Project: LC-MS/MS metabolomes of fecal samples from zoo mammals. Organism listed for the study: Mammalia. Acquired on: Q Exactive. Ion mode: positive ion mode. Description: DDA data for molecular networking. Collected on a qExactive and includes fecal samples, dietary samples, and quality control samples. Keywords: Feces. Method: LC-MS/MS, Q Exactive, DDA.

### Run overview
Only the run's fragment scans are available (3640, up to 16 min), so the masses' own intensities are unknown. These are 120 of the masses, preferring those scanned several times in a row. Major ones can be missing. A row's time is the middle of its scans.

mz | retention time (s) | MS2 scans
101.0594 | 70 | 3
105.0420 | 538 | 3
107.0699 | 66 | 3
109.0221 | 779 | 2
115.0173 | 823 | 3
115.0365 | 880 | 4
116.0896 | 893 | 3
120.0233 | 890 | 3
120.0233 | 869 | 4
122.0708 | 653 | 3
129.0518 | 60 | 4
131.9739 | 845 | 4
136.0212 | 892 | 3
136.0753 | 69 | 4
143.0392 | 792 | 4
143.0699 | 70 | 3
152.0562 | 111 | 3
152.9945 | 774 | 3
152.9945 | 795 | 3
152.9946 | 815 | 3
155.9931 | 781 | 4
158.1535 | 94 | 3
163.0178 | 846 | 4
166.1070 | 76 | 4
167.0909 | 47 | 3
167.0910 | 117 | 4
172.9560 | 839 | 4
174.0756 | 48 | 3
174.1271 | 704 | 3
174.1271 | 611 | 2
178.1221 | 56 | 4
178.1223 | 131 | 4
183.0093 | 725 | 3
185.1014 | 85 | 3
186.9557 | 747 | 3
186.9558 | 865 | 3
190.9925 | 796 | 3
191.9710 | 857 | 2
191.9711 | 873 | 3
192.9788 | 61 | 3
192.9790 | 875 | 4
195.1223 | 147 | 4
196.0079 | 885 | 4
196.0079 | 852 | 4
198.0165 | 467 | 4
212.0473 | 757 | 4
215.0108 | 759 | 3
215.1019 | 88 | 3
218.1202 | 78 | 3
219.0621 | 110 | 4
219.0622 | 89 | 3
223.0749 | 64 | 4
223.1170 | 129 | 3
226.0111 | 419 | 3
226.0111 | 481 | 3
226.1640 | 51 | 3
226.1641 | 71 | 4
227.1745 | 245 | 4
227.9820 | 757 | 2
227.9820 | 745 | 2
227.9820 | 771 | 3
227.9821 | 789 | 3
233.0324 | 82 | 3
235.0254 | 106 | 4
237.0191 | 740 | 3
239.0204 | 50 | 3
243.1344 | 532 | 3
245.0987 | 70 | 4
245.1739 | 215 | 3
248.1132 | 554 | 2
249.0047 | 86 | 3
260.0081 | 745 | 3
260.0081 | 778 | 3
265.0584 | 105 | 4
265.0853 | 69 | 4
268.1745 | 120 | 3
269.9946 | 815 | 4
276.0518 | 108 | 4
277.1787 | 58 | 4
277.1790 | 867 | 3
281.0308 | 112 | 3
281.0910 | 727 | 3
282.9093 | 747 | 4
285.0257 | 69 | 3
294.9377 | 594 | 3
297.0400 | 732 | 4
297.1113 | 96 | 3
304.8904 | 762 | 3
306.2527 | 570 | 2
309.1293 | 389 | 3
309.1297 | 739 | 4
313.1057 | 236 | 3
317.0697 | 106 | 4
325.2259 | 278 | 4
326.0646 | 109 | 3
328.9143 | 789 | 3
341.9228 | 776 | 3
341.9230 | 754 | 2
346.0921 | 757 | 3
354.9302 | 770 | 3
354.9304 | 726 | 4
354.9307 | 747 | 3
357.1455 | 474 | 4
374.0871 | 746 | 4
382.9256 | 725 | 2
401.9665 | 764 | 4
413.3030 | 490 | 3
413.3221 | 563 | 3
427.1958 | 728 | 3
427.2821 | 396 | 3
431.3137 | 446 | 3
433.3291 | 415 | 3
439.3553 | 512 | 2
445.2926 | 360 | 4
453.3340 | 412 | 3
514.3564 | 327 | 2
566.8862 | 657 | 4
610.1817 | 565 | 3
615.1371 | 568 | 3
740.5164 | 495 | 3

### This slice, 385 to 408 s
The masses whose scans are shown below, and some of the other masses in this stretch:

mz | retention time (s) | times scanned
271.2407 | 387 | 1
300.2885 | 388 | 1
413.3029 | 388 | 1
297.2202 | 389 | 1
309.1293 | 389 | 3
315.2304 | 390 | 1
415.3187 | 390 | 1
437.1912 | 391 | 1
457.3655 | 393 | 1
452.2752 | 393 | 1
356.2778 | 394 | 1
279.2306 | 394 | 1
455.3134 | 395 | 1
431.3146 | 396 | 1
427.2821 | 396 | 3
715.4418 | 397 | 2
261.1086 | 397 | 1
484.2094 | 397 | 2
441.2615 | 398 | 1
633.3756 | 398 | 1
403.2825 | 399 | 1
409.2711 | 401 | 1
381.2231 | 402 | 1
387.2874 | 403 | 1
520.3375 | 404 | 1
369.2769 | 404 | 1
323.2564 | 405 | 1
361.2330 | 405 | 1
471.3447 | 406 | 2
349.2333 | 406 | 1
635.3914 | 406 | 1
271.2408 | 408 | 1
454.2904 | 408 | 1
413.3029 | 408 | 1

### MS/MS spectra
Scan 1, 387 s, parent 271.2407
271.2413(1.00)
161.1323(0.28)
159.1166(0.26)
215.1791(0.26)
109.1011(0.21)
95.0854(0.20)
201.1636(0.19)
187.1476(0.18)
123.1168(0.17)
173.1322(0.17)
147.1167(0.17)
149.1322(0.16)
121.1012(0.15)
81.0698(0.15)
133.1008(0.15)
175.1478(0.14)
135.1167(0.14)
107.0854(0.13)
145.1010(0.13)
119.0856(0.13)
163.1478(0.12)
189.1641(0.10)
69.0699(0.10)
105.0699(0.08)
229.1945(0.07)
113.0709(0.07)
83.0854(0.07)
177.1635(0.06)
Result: Ion formula C20H31+; adduct and structure open. Estimated probability 1.00.
Peak assignments:
  69.0699: C5H9+
  81.0698: C6H9+ (loss of C14H22)
  83.0854: C6H11+ (loss of C14H20)
  95.0854: C7H11+ (loss of C13H20)
  105.0699: C8H9+ (loss of C12H22)
  107.0854: C8H11+ (loss of C12H20)
  109.1011: C8H13+ (loss of C12H18)
  119.0856: C9H11+ (loss of C11H20)
  121.1012: C9H13+ (loss of C11H18)
  123.1168: C9H15+ (loss of C11H16)
  133.1008: C10H13+ (loss of C10H18)
  135.1167: C10H15+ (loss of C10H16)
  145.1010: C11H13+ (loss of C9H18)
  147.1167: C11H15+ (loss of C9H16)
  149.1322: C11H17+ (loss of C9H14)
  159.1166: C12H15+ (loss of C8H16)
  161.1323: C12H17+ (loss of C8H14)
  163.1478: C12H19+ (loss of C8H12)
  173.1322: C13H17+ (loss of C7H14)
  175.1478: C13H19+ (loss of C7H12)
  177.1635: C13H21+ (loss of C7H10)
  187.1476: C14H19+ (loss of C6H12)
  189.1641: C14H21+ (loss of C6H10)
  201.1636: C15H21+ (loss of C5H10)
  215.1791: C16H23+ (loss of C4H8)
  229.1945: C17H25+ (loss of C3H6)
  271.2413: C20H31+ (precursor)

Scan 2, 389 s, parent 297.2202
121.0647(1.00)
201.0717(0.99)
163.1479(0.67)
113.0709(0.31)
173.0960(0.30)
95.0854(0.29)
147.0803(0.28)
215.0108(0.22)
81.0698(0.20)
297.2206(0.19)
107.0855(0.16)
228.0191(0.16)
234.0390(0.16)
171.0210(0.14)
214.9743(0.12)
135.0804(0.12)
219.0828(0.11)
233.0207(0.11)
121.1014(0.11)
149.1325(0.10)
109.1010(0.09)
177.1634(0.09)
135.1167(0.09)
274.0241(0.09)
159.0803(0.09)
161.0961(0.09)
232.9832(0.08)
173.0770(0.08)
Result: Ion formula C21H29O+; adduct and structure open. Estimated probability 0.93. Likely class: Steroids and steroid derivatives.
Peak assignments:
  81.0698: C6H9+
  95.0854: C7H11+
  107.0855: C8H11+ (loss of C13H18O)
  109.1010: C8H13+ (loss of C13H16O)
  121.0647: C8H9O+ (loss of C13H20)
  121.1014: C9H13+ (loss of C12H16O)
  135.0804: C9H11O+ (loss of C12H18)
  135.1167: C10H15+ (loss of C11H14O)
  147.0803: C10H11O+ (loss of C11H18)
  149.1325: C11H17+ (loss of C10H12O)
  159.0803: C11H11O+ (loss of C10H18)
  161.0961: C11H13O+ (loss of C10H16)
  163.1479: C12H19+ (loss of C9H10O)
  173.0960: C12H13O+ (loss of C9H16)
  177.1634: C13H21+ (loss of C8H8O)
  297.2206: C21H29O+ (precursor)
Chance of each structure:
  0.14 C=CC1CCC2C3CCC4=CC(=O)C=CC4(C)C3CCC12C as [M+H]+
  0.12 CCC1(O)CCC2C3CCC4=CC(=O)C=CC4(C)C3CCC21C as [M+H-H2O]+
  0.08 Carijodienone, C=CC1CCC2C3CCC4(C=CC(=O)C=C4C)C3CCC12C as [M+H]+
  0.05 CC12CCC3C(CCC4=CC(=O)C=CC43C)C1C1CCC1C2 as [M+H]+
  0.05 CC=C1CCC2C3CCC4=CC(=O)C=CC4(C)C3CCC12C as [M+H]+
  0.56 other

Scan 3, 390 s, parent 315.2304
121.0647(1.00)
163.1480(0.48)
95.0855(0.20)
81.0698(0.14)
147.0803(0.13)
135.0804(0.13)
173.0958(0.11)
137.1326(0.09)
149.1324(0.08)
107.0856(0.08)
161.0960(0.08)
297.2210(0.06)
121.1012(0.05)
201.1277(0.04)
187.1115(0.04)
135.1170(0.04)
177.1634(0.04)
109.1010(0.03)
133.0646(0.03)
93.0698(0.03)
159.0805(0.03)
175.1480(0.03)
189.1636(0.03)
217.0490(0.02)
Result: Level 3: related to the [M+H]+ ion of Methandrostenolone, CC12C=CC(=O)C=C1CCC1C2CCC2(C)C1CCC2(C)O, with +CH2 (+14.0157 Da). 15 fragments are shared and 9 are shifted. Likely C21H30O2, observed as [M+H]+. Probably one more CH2 (methylated form or homolog); the site is not known.
Peak assignments:
  81.0698: C6H9+
  93.0698: C7H9+
  95.0855: C7H11+
  107.0856: C8H11+
  109.1010: C8H13+
  121.0647: C8H9O+ (loss of C13H22O)
  121.1012: C9H13+ (loss of C12H18O2)
  133.0646: C9H9O+ (loss of C12H22O)
  135.0804: C9H11O+ (loss of C12H20O)
  135.1170: C10H15+ (loss of C11H16O2)
  137.1326: C10H17+ (loss of C11H14O2)
  147.0803: C10H11O+ (loss of C11H20O)
  149.1324: C11H17+ (loss of C10H14O2)
  159.0805: C11H11O+ (loss of C10H20O)
  161.0960: C11H13O+ (loss of C10H18O)
  163.1480: C12H19+ (loss of C9H12O2)
  173.0958: C12H13O+ (loss of C9H18O)
  175.1480: C13H19+ (loss of C8H12O2)
  177.1634: C13H21+ (loss of C8H10O2)
  187.1115: C13H15O+ (loss of C8H16O)
  189.1636: C14H21+ (loss of C7H10O2)
  201.1277: C14H17O+ (loss of C7H14O)
  297.2210: C21H29O+ (loss of H2O)

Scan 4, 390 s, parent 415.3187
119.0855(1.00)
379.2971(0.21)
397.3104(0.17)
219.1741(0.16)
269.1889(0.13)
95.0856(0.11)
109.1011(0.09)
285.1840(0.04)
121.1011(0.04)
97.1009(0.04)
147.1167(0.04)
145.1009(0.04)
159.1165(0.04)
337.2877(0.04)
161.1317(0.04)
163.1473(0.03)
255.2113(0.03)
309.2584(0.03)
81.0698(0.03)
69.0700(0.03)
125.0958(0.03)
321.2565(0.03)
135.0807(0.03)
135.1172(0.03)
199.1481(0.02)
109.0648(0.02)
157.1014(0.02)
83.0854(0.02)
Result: Ion formula C27H43O3+; adduct and structure open. Estimated probability 1.00.
Peak assignments:
  95.0856: C7H11+
  97.1009: C7H13+
  109.1011: C8H13+
  119.0855: C9H11+
  121.1011: C9H13+
  147.1167: C11H15+
  219.1741: C15H23O+ (loss of C12H20O2)
  269.1889: C19H25O+ (loss of C8H18O2)
  285.1840: C19H25O2+ (loss of C8H18O)
  397.3104: C27H41O2+ (loss of H2O)

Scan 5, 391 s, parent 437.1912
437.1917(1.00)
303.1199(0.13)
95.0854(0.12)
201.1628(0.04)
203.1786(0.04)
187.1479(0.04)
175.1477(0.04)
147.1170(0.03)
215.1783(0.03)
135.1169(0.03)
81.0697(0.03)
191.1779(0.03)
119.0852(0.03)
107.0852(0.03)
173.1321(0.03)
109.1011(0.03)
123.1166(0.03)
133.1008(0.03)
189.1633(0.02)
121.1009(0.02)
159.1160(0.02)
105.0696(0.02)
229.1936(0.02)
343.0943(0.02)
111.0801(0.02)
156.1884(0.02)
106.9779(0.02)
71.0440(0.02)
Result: Best ion formula, uncertain: C24H30NaO6+. Estimated probability 0.55.
Peak assignments:
  81.0697: C6H9+
  95.0854: C7H11+
  105.0696: C8H9+
  107.0852: C8H11+
  109.1011: C8H13+
  111.0801: C7H11O+
  119.0852: C9H11+
  121.1009: C9H13+
  123.1166: C9H15+
  133.1008: C10H13+
  135.1169: C10H15+
  147.1170: C11H15+
  159.1160: C12H15+
  173.1321: C13H17+
  175.1477: C13H19+
  187.1479: C14H19+
  189.1633: C14H21+
  201.1628: C15H21+
  203.1786: C15H23+
  215.1783: C16H23+
  303.1199: C15H20NaO5+ (loss of C9H10O)
  437.1917: C24H30NaO6+ (precursor)

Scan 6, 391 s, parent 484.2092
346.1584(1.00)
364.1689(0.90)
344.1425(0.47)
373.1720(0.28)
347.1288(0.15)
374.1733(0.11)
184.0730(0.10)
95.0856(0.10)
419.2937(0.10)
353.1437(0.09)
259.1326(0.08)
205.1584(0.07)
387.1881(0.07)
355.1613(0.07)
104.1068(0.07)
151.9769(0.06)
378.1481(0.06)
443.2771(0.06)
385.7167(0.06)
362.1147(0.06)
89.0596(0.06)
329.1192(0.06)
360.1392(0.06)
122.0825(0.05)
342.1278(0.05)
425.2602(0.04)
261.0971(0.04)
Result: By mass alone: 104.1068 C5H14NO+, 95.0856 C7H11+, 89.0596 C4H9O2+.

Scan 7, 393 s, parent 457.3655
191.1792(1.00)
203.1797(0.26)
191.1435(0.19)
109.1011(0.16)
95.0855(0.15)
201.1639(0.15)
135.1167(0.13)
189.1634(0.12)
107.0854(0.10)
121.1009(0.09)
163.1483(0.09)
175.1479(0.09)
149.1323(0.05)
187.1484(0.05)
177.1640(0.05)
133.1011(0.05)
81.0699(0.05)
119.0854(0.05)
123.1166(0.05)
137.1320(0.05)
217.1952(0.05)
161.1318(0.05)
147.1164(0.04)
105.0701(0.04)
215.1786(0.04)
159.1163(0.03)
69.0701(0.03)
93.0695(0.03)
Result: Tentatively Oleanolic acid, CC1(C)CCC2(C(=O)O)CCC3(C)C(=CCC4C5(C)CCC(O)C(C)(C)C5CCC43C)C2C1 or a related isomer (C30H48O3, [M+H]+). Estimated probability 0.64. Likely class: Prenol lipids.
Peak assignments:
  81.0699: C6H9+
  95.0855: C7H11+
  107.0854: C8H11+
  109.1011: C8H13+
  119.0854: C9H11+
  121.1009: C9H13+
  123.1166: C9H15+
  133.1011: C10H13+
  135.1167: C10H15+
  137.1320: C10H17+
  147.1164: C11H15+
  149.1323: C11H17+
  161.1318: C12H17+
  163.1483: C12H19+
  175.1479: C13H19+
  177.1640: C13H21+
  187.1484: C14H19+
  189.1634: C14H21+
  191.1435: C13H19O+
  191.1792: C14H23+
  201.1639: C15H21+
  203.1797: C15H23+
  217.1952: C16H25+
Chance of each structure for C30H48O3 [M+H]+:
  0.20 Oleanolic acid, CC1(C)CCC2(C(=O)O)CCC3(C)C(=CCC4C5(C)CCC(O)C(C)(C)C5CCC43C)C2C1
  0.12 Ursolic acid, CC1CCC2(C(=O)O)CCC3(C)C(=CCC4C5(C)CCC(O)C(C)(C)C5CCC43C)C2C1C
  0.07 Katonic acid, CC1(C(=O)O)CCC2(C)CCC3(C)C(=CCC4C5(C)CCC(O)C(C)(C)C5CCC43C)C2C1
  0.05 Ursolic acid (Malol), CC1CC(C(=O)O)C2CCC3(C)C(=CCC4C5(C)CCC(O)C(C)(C)C5CCC43C)C2C1C
  0.05 Oleanolic Acid (Caryophyllin), CC1(C)CC(C(=O)O)C2CCC3(C)C(=CCC4C5(C)CCC(O)C(C)(C)C5CCC43C)C2C1
  0.51 other

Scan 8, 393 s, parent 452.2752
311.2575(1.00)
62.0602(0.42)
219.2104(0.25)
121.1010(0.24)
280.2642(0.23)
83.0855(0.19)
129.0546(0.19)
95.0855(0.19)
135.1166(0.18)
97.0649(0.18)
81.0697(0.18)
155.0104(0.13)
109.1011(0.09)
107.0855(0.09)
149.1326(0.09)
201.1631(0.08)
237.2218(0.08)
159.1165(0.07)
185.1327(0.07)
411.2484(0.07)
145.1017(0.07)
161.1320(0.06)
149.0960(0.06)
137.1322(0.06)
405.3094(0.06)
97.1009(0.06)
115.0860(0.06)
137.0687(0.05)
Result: Fragments are those of a lysophosphatidylethanolamine. Mass fits LPE 16:1, C21H42NO7P, as [M+H]+.
Peak assignments:
  62.0602: C2H8NO+
  81.0697: C6H9+
  83.0855: C6H11+
  95.0855: C7H11+
  97.0649: C6H9O+
  97.1009: C7H13+
  107.0855: C8H11+
  109.1011: C8H13+
  121.1010: C9H13+
  129.0546: C6H9O3+
  135.1166: C10H15+
  137.1322: C10H17+
  145.1017: C11H13+
  149.0960: C10H13O+
  149.1326: C11H17+
  155.0104: C3H8O5P+
  159.1165: C12H15+
  161.1320: C12H17+
  185.1327: C14H17+
  201.1631: C15H21+
  219.2104: C16H27+
  237.2218: C16H29O+
  280.2642: C18H34NO+ (loss of C3H9O6P)
  311.2575: C19H35O3+ (loss of C2H8NO4P)

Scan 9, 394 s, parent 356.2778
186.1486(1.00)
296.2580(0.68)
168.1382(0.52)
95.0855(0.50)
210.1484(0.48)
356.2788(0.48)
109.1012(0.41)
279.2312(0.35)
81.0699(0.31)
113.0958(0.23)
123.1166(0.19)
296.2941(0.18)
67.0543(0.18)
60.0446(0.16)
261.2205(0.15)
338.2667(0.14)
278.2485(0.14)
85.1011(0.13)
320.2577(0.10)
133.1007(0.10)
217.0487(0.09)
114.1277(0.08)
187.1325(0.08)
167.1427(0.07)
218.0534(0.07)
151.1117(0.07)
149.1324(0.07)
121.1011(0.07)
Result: Ion formula C20H38NO4+; adduct and structure open. Estimated probability 0.98.
Peak assignments:
  60.0446: C2H6NO+
  67.0543: C5H7+
  81.0699: C6H9+
  85.1011: C6H13+
  95.0855: C7H11+
  109.1012: C8H13+
  113.0958: C7H13O+
  114.1277: C7H16N+
  121.1011: C9H13+
  123.1166: C9H15+
  133.1007: C10H13+
  149.1324: C11H17+
  151.1117: C10H15O+
  167.1427: C11H19O+ (loss of C9H19NO3)
  168.1382: C10H18NO+ (loss of C10H20O3)
  186.1486: C10H20NO2+ (loss of C10H18O2)
  187.1325: C10H19O3+ (loss of C10H19NO)
  210.1484: C12H20NO2+ (loss of C8H18O2)
  261.2205: C18H29O+
  278.2485: C18H32NO+ (loss of C2H6O3)
  279.2312: C18H31O2+ (loss of C2H7NO2)
  296.2580: C18H34NO2+ (loss of C2H4O2)
  320.2577: C20H34NO2+ (loss of 2 H2O)
  356.2788: C20H38NO4+ (precursor)

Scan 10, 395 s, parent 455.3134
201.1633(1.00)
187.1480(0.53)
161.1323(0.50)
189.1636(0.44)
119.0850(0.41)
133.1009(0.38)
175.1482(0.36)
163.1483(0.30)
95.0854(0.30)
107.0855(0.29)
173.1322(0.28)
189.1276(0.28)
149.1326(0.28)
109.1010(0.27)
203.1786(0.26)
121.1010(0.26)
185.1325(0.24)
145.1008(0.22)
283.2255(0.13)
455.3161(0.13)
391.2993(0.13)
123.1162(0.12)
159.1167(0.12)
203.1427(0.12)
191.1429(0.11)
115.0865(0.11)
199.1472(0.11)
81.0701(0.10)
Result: Level 3: related to the [M+H-H2O]+ ion of arjunic acid, CC1(C)CCC2(C(=O)O)CCC3(C)C(=CCC4C5(C)CC(O)C(O)C(C)(C)C5CCC43C)C2C1O, with -CH4 (-16.0313 Da). (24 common, 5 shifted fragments) Ion formula C29H43O4+. The link is tentative.
Peak assignments:
  95.0854: C7H11+
  107.0855: C8H11+
  109.1010: C8H13+
  119.0850: C9H11+
  121.1010: C9H13+
  123.1162: C9H15+
  133.1009: C10H13+
  145.1008: C11H13+
  149.1326: C11H17+
  159.1167: C12H15+
  161.1323: C12H17+
  163.1483: C12H19+
  173.1322: C13H17+
  175.1482: C13H19+
  185.1325: C14H17+
  187.1480: C14H19+
  189.1276: C13H17O+
  189.1636: C14H21+
  201.1633: C15H21+
  203.1786: C15H23+
  391.2993: C28H39O+ (loss of CH2O2 + H2O)
  455.3161: C29H43O4+ (precursor)

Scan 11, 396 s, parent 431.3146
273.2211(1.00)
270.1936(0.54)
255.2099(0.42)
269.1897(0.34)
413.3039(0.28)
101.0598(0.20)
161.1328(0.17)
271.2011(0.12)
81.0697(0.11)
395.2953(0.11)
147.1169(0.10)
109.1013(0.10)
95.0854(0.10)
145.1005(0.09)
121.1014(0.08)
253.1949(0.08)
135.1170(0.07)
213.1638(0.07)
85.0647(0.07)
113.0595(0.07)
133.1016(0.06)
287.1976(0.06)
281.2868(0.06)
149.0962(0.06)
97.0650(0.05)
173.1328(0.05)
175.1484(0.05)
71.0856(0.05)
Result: Losses from the precursor: 2 H2O to 395.2953. By mass alone: 173.1328 C13H17+, 161.1328 C12H17+, 149.0962 C10H13O+, 147.1169 C11H15+, 145.1005 C11H13+, 135.1170 C10H15+, 133.1016 C10H13+, 121.1014 C9H13+, 113.0595 C6H9O2+, 109.1013 C8H13+, 101.0598 C5H9O2+, 97.0650 C6H9O+, 95.0854 C7H11+, 85.0647 C5H9O+, 81.0697 C6H9+, 71.0856 C5H11+.

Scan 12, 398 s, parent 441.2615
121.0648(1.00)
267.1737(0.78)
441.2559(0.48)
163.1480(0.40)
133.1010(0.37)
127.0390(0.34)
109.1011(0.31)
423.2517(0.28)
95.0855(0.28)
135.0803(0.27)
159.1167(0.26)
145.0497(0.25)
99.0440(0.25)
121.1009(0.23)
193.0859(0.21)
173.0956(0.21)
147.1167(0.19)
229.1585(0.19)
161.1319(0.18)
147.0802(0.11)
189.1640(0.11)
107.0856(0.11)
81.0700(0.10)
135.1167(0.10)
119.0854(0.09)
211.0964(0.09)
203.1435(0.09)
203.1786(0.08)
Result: Ion formula C27H37O5+; adduct and structure open. Estimated probability 0.99.
Peak assignments:
  81.0700: C6H9+
  95.0855: C7H11+
  99.0440: C5H7O2+
  107.0856: C8H11+
  109.1011: C8H13+
  119.0854: C9H11+
  121.0648: C8H9O+
  121.1009: C9H13+
  127.0390: C6H7O3+
  133.1010: C10H13+
  135.0803: C9H11O+
  135.1167: C10H15+
  145.0497: C6H9O4+
  147.0802: C10H11O+
  147.1167: C11H15+
  159.1167: C12H15+
  161.1319: C12H17+
  163.1480: C12H19+
  173.0956: C12H13O+
  189.1640: C14H21+
  193.0859: C11H13O3+
  203.1435: C14H19O+
  203.1786: C15H23+
  211.0964: C11H15O4+
  229.1585: C16H21O+
  267.1737: C19H23O+ (loss of C8H14O4)
  423.2517: C27H35O4+ (loss of H2O)

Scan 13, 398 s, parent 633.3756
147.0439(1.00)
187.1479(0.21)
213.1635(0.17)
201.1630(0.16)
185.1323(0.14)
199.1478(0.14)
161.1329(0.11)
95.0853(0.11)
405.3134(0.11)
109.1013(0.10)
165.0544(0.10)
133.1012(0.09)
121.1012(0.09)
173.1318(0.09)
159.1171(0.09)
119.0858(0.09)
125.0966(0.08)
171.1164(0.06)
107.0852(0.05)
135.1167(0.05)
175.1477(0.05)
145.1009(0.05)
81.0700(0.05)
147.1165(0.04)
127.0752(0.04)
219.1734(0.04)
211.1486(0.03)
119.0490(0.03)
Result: C39H53O7+; most likely C39H52O7 as [M+H]+. No structure assigned. Estimated probability 0.91.
Peak assignments:
  81.0700: C6H9+
  95.0853: C7H11+
  107.0852: C8H11+
  109.1013: C8H13+
  119.0858: C9H11+
  121.1012: C9H13+
  125.0966: C8H13O+
  127.0752: C7H11O2+
  133.1012: C10H13+
  135.1167: C10H15+
  145.1009: C11H13+
  147.0439: C9H7O2+
  147.1165: C11H15+
  159.1171: C12H15+
  161.1329: C12H17+
  165.0544: C9H9O3+
  171.1164: C13H15+
  173.1318: C13H17+
  175.1477: C13H19+
  185.1323: C14H17+
  187.1479: C14H19+
  199.1478: C15H19+
  201.1630: C15H21+
  213.1635: C16H21+
  405.3134: C29H41O+

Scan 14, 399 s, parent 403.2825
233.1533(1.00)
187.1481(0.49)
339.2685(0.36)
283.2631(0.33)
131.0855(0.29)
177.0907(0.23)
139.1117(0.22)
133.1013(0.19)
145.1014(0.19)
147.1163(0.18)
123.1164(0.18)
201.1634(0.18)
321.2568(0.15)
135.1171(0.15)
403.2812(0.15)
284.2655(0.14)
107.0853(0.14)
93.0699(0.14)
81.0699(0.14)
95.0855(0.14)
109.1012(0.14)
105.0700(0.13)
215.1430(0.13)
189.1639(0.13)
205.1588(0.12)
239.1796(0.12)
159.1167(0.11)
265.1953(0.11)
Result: Best ion formula, uncertain: C25H39O4+. Estimated probability 0.84.
Peak assignments:
  81.0699: C6H9+
  93.0699: C7H9+
  95.0855: C7H11+
  105.0700: C8H9+
  107.0853: C8H11+
  109.1012: C8H13+
  123.1164: C9H15+
  131.0855: C10H11+
  133.1013: C10H13+
  135.1171: C10H15+
  139.1117: C9H15O+
  145.1014: C11H13+
  147.1163: C11H15+
  159.1167: C12H15+
  177.0907: C11H13O2+
  187.1481: C14H19+
  189.1639: C14H21+
  201.1634: C15H21+
  205.1588: C14H21O+ (loss of C11H18O3)
  215.1430: C15H19O+ (loss of C10H20O3)
  233.1533: C15H21O2+ (loss of C10H18O2)
  239.1796: C18H23+ (loss of C7H16O4)
  283.2631: C18H35O2+ (loss of C7H4O2)
  321.2568: C24H33+
  339.2685: C24H35O+ (loss of CH2O2 + H2O)
  403.2812: C25H39O4+ (precursor)

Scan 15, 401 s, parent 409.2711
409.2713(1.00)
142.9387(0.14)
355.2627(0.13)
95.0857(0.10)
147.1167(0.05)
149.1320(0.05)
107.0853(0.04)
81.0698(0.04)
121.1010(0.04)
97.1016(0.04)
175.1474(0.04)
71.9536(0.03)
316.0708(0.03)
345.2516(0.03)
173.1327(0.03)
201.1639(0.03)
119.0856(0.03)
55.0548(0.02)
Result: Best ion formula, uncertain: C27H37O3+. Another ion of the same compound would help confirm this. Estimated probability 0.71.
Peak assignments:
  55.0548: C4H7+
  81.0698: C6H9+
  95.0857: C7H11+
  97.1016: C7H13+
  107.0853: C8H11+
  119.0856: C9H11+
  121.1010: C9H13+
  147.1167: C11H15+
  149.1320: C11H17+
  173.1327: C13H17+
  175.1474: C13H19+
  201.1639: C15H21+
  355.2627: C24H35O2+ (loss of C3H2O)
  409.2713: C27H37O3+ (precursor)

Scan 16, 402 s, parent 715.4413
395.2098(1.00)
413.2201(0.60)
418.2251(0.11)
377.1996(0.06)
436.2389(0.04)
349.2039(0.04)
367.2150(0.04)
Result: Candidate ion formulas, none certain: C40H64N2O7P+ 0.17.

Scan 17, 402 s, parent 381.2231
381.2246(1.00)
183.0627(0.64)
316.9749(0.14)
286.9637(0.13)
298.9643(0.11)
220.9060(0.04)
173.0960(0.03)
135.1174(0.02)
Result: Best ion formula, uncertain: C19H34NaO6+. Estimated probability 0.58.
Peak assignments:
  173.0960: C12H13O+
  183.0627: C7H12NaO4+ (loss of C12H22O2)
  381.2246: C19H34NaO6+ (precursor)

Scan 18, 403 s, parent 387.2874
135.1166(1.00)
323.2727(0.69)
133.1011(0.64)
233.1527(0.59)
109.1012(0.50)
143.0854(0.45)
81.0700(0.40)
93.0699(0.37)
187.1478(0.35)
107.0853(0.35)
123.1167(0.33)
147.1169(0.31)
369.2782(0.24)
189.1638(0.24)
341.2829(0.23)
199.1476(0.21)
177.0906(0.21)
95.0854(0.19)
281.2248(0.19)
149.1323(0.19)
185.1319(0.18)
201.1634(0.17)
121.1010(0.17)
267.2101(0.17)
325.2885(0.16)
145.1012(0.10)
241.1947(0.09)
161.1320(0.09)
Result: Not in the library, but it fragments like Betulonic acid (C=C(C)C1CCC2(C(=O)O)CCC3(C)C(CCC4C5(C)CCC(=O)C(C)(C)C5CCC43C)C12) offset by -68.0626 = -C5H8. 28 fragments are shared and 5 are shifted. That gives C25H38O3 ([M+H]+). The formula is firmer than the structure.
Peak assignments:
  81.0700: C6H9+
  93.0699: C7H9+
  95.0854: C7H11+
  107.0853: C8H11+
  109.1012: C8H13+
  121.1010: C9H13+
  123.1167: C9H15+
  133.1011: C10H13+
  135.1166: C10H15+
  143.0854: C11H11+
  145.1012: C11H13+
  147.1169: C11H15+
  149.1323: C11H17+
  161.1320: C12H17+
  185.1319: C14H17+
  187.1478: C14H19+
  189.1638: C14H21+ (loss of C11H18O3)
  201.1634: C15H21+ (loss of C10H18O3)
  233.1527: C15H21O2+ (loss of C10H18O)
  241.1947: C18H25+ (loss of C7H14O3)
  323.2727: C24H35+ (loss of CH2O2 + H2O)
  341.2829: C24H37O+ (loss of CH2O2)
  369.2782: C25H37O2+ (loss of H2O)

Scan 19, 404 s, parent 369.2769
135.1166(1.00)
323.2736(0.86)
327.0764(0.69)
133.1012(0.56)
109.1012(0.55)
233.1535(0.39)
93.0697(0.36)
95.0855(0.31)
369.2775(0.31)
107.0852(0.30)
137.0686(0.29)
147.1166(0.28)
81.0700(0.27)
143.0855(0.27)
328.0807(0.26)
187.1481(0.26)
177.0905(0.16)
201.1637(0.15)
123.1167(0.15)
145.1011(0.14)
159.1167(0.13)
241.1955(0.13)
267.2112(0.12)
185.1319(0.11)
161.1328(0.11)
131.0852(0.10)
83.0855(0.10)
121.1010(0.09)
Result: Elutes with scan 18, and the two masses fit one molecule, C25H38O3, as [M+H]+ there and [M+H-H2O]+ here. That would make the ion C25H37O2+.
Peak assignments:
  81.0700: C6H9+
  83.0855: C6H11+
  93.0697: C7H9+
  95.0855: C7H11+
  107.0852: C8H11+
  109.1012: C8H13+
  121.1010: C9H13+
  123.1167: C9H15+
  131.0852: C10H11+
  133.1012: C10H13+
  135.1166: C10H15+
  143.0855: C11H11+
  145.1011: C11H13+
  147.1166: C11H15+
  159.1167: C12H15+
  161.1328: C12H17+
  177.0905: C11H13O2+ (loss of C14H24)
  185.1319: C14H17+ (loss of C11H20O2)
  187.1481: C14H19+ (loss of C11H18O2)
  201.1637: C15H21+ (loss of C10H16O2)
  233.1535: C15H21O2+ (loss of C10H16)
  241.1955: C18H25+ (loss of C7H12O2)
  267.2112: C20H27+ (loss of C5H10O2)
  323.2736: C24H35+ (loss of CH2O2)
  369.2775: C25H37O2+ (precursor)

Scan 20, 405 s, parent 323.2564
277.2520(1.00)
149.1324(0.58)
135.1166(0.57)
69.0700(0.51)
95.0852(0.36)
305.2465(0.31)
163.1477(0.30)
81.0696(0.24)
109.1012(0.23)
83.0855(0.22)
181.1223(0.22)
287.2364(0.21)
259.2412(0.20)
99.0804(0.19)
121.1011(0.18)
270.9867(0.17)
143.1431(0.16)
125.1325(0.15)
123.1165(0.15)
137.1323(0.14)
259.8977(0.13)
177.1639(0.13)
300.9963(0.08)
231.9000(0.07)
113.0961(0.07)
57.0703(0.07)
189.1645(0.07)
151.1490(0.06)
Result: C20H35O3+; most likely C20H34O3 as [M+H]+. No structure assigned. Estimated probability 0.86.
Peak assignments:
  57.0703: C4H9+
  69.0700: C5H9+
  81.0696: C6H9+
  83.0855: C6H11+
  95.0852: C7H11+
  99.0804: C6H11O+
  109.1012: C8H13+
  113.0961: C7H13O+
  121.1011: C9H13+
  123.1165: C9H15+
  125.1325: C9H17+ (loss of C11H18O3)
  135.1166: C10H15+ (loss of C10H20O3)
  137.1323: C10H17+ (loss of C10H18O3)
  143.1431: C9H19O+ (loss of C11H16O2)
  149.1324: C11H17+ (loss of C9H18O3)
  163.1477: C12H19+ (loss of C8H16O3)
  177.1639: C13H21+ (loss of C7H14O3)
  181.1223: C11H17O2+ (loss of C9H18O)
  189.1645: C14H21+ (loss of C6H14O3)
  259.2412: C19H31+ (loss of CH2O2 + H2O)
  277.2520: C19H33O+ (loss of CH2O2)
  287.2364: C20H31O+ (loss of 2 H2O)
  305.2465: C20H33O2+ (loss of H2O)
Chance of each structure for C20H34O3 [M+H]+:
  0.13 Imbricatolic Acid, C=C1CCC2C(C)(C(=O)O)CCCC2(C)C1CCC(C)CCO
  0.87 other

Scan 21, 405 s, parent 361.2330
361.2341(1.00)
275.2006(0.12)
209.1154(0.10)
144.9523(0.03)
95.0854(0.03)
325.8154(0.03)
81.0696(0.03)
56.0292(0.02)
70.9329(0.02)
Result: Best ion formula, uncertain: C20H34NaO4+. Estimated probability 0.73.
Peak assignments:
  81.0696: C6H9+
  95.0854: C7H11+
  209.1154: C10H18NaO3+ (loss of C10H16O)
  275.2006: C18H27O2+
  361.2341: C20H34NaO4+ (precursor)

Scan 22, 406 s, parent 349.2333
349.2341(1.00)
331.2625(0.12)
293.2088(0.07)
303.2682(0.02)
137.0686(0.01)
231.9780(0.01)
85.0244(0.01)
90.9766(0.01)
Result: Best ion formula, uncertain: C19H34NaO4+. A better scan would help confirm this.

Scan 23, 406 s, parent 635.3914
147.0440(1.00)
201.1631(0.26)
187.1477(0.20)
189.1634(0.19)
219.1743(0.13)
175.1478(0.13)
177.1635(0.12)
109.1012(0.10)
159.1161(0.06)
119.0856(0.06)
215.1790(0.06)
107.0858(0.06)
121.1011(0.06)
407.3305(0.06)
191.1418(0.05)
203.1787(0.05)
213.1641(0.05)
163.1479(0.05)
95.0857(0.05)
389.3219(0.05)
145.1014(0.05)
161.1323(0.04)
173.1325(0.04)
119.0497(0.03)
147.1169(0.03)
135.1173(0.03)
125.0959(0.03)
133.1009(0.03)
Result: C39H55O7+; most likely C39H54O7 as [M+H]+. No structure assigned. Estimated probability 0.97.
Peak assignments:
  95.0857: C7H11+
  107.0858: C8H11+
  109.1012: C8H13+
  119.0856: C9H11+
  121.1011: C9H13+
  145.1014: C11H13+
  147.0440: C9H7O2+
  159.1161: C12H15+
  161.1323: C12H17+
  163.1479: C12H19+
  173.1325: C13H17+
  175.1478: C13H19+
  177.1635: C13H21+
  187.1477: C14H19+
  189.1634: C14H21+
  201.1631: C15H21+
  203.1787: C15H23+
  213.1641: C16H21+
  215.1790: C16H23+
  219.1743: C15H23O+
  407.3305: C29H43O+
Chance of each structure for C39H54O7 [M+H]+:
  0.17 3-O-trans-p-coumaroyltormentic acid, CC1CCC2(C(=O)O)CCC3(C)C(=CCC4C5(C)CC(O)C(OC(=O)C=Cc6ccc(O)cc6)C(C)(C)C5CCC43C)C2C1(C)O
  0.04 3-O-Coumaroylarjunolic acid, CC1(C)CCC2(C(=O)O)CCC3(C)C(=CCC4C5(C)CC(O)C(OC(=O)C=Cc6ccc(O)cc6)C(C)(CO)C5CCC43C)C2C1
  0.04 CC1(C)CCC2(C(=O)O)CCC3(C)C(=CCC4C5(C)CC(O)C(O)C(C)(COC(=O)C=Cc6ccc(O)cc6)C5CCC43C)C2C1
  0.03 3-O-Coumaroylasiatic acid, CC1CCC2(C(=O)O)CCC3(C)C(=CCC4C5(C)CC(O)C(OC(=O)C=Cc6ccc(O)cc6)C(C)(CO)C5CCC43C)C2C1C
  0.72 other

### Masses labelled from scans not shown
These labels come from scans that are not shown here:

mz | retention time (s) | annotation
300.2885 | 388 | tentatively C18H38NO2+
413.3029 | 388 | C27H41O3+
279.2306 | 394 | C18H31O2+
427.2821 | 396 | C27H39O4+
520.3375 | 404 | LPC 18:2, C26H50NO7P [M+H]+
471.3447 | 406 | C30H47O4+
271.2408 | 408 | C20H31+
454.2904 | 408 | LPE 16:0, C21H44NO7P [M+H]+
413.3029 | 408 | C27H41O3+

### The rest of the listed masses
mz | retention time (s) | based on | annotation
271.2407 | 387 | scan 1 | C20H31+
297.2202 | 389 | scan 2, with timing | probably [M+H-H2O]+ of the molecule that gives 315.2304 (C21H30O2)
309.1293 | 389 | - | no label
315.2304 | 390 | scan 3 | probably C21H30O2 [M+H]+
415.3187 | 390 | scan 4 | C27H43O3+
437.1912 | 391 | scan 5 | tentatively C24H30NaO6+
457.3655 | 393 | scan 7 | tentatively Oleanolic acid or an isomer, C30H48O3 [M+H]+
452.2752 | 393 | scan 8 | LPE 16:1, C21H42NO7P [M+H]+
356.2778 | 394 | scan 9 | C20H38NO4+
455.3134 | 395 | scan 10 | C29H43O4+
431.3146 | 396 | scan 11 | no label
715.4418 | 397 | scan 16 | no label
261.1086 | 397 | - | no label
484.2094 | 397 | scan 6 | no label
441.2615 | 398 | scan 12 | C27H37O5+
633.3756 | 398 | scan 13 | probably C39H52O7 [M+H]+
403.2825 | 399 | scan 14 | tentatively C25H39O4+
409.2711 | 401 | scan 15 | tentatively C27H37O3+
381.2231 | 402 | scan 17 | tentatively C19H34NaO6+
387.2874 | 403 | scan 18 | probably C25H38O3 [M+H]+
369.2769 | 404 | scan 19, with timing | probably [M+H-H2O]+ of the molecule that gives 387.2874 (C25H38O3)
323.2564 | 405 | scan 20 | probably C20H34O3 [M+H]+
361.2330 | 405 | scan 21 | tentatively C20H34NaO4+
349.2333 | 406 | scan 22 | tentatively C19H34NaO4+
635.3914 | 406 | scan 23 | probably C39H54O7 [M+H]+

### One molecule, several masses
- At 390 s, 2 masses probably come from one molecule, C21H30O2: 315.2304 [M+H]+ and 297.2202 [M+H-H2O]+.
- At 403 s, 2 masses probably come from one molecule, C25H38O3: 387.2874 [M+H]+ and 369.2769 [M+H-H2O]+.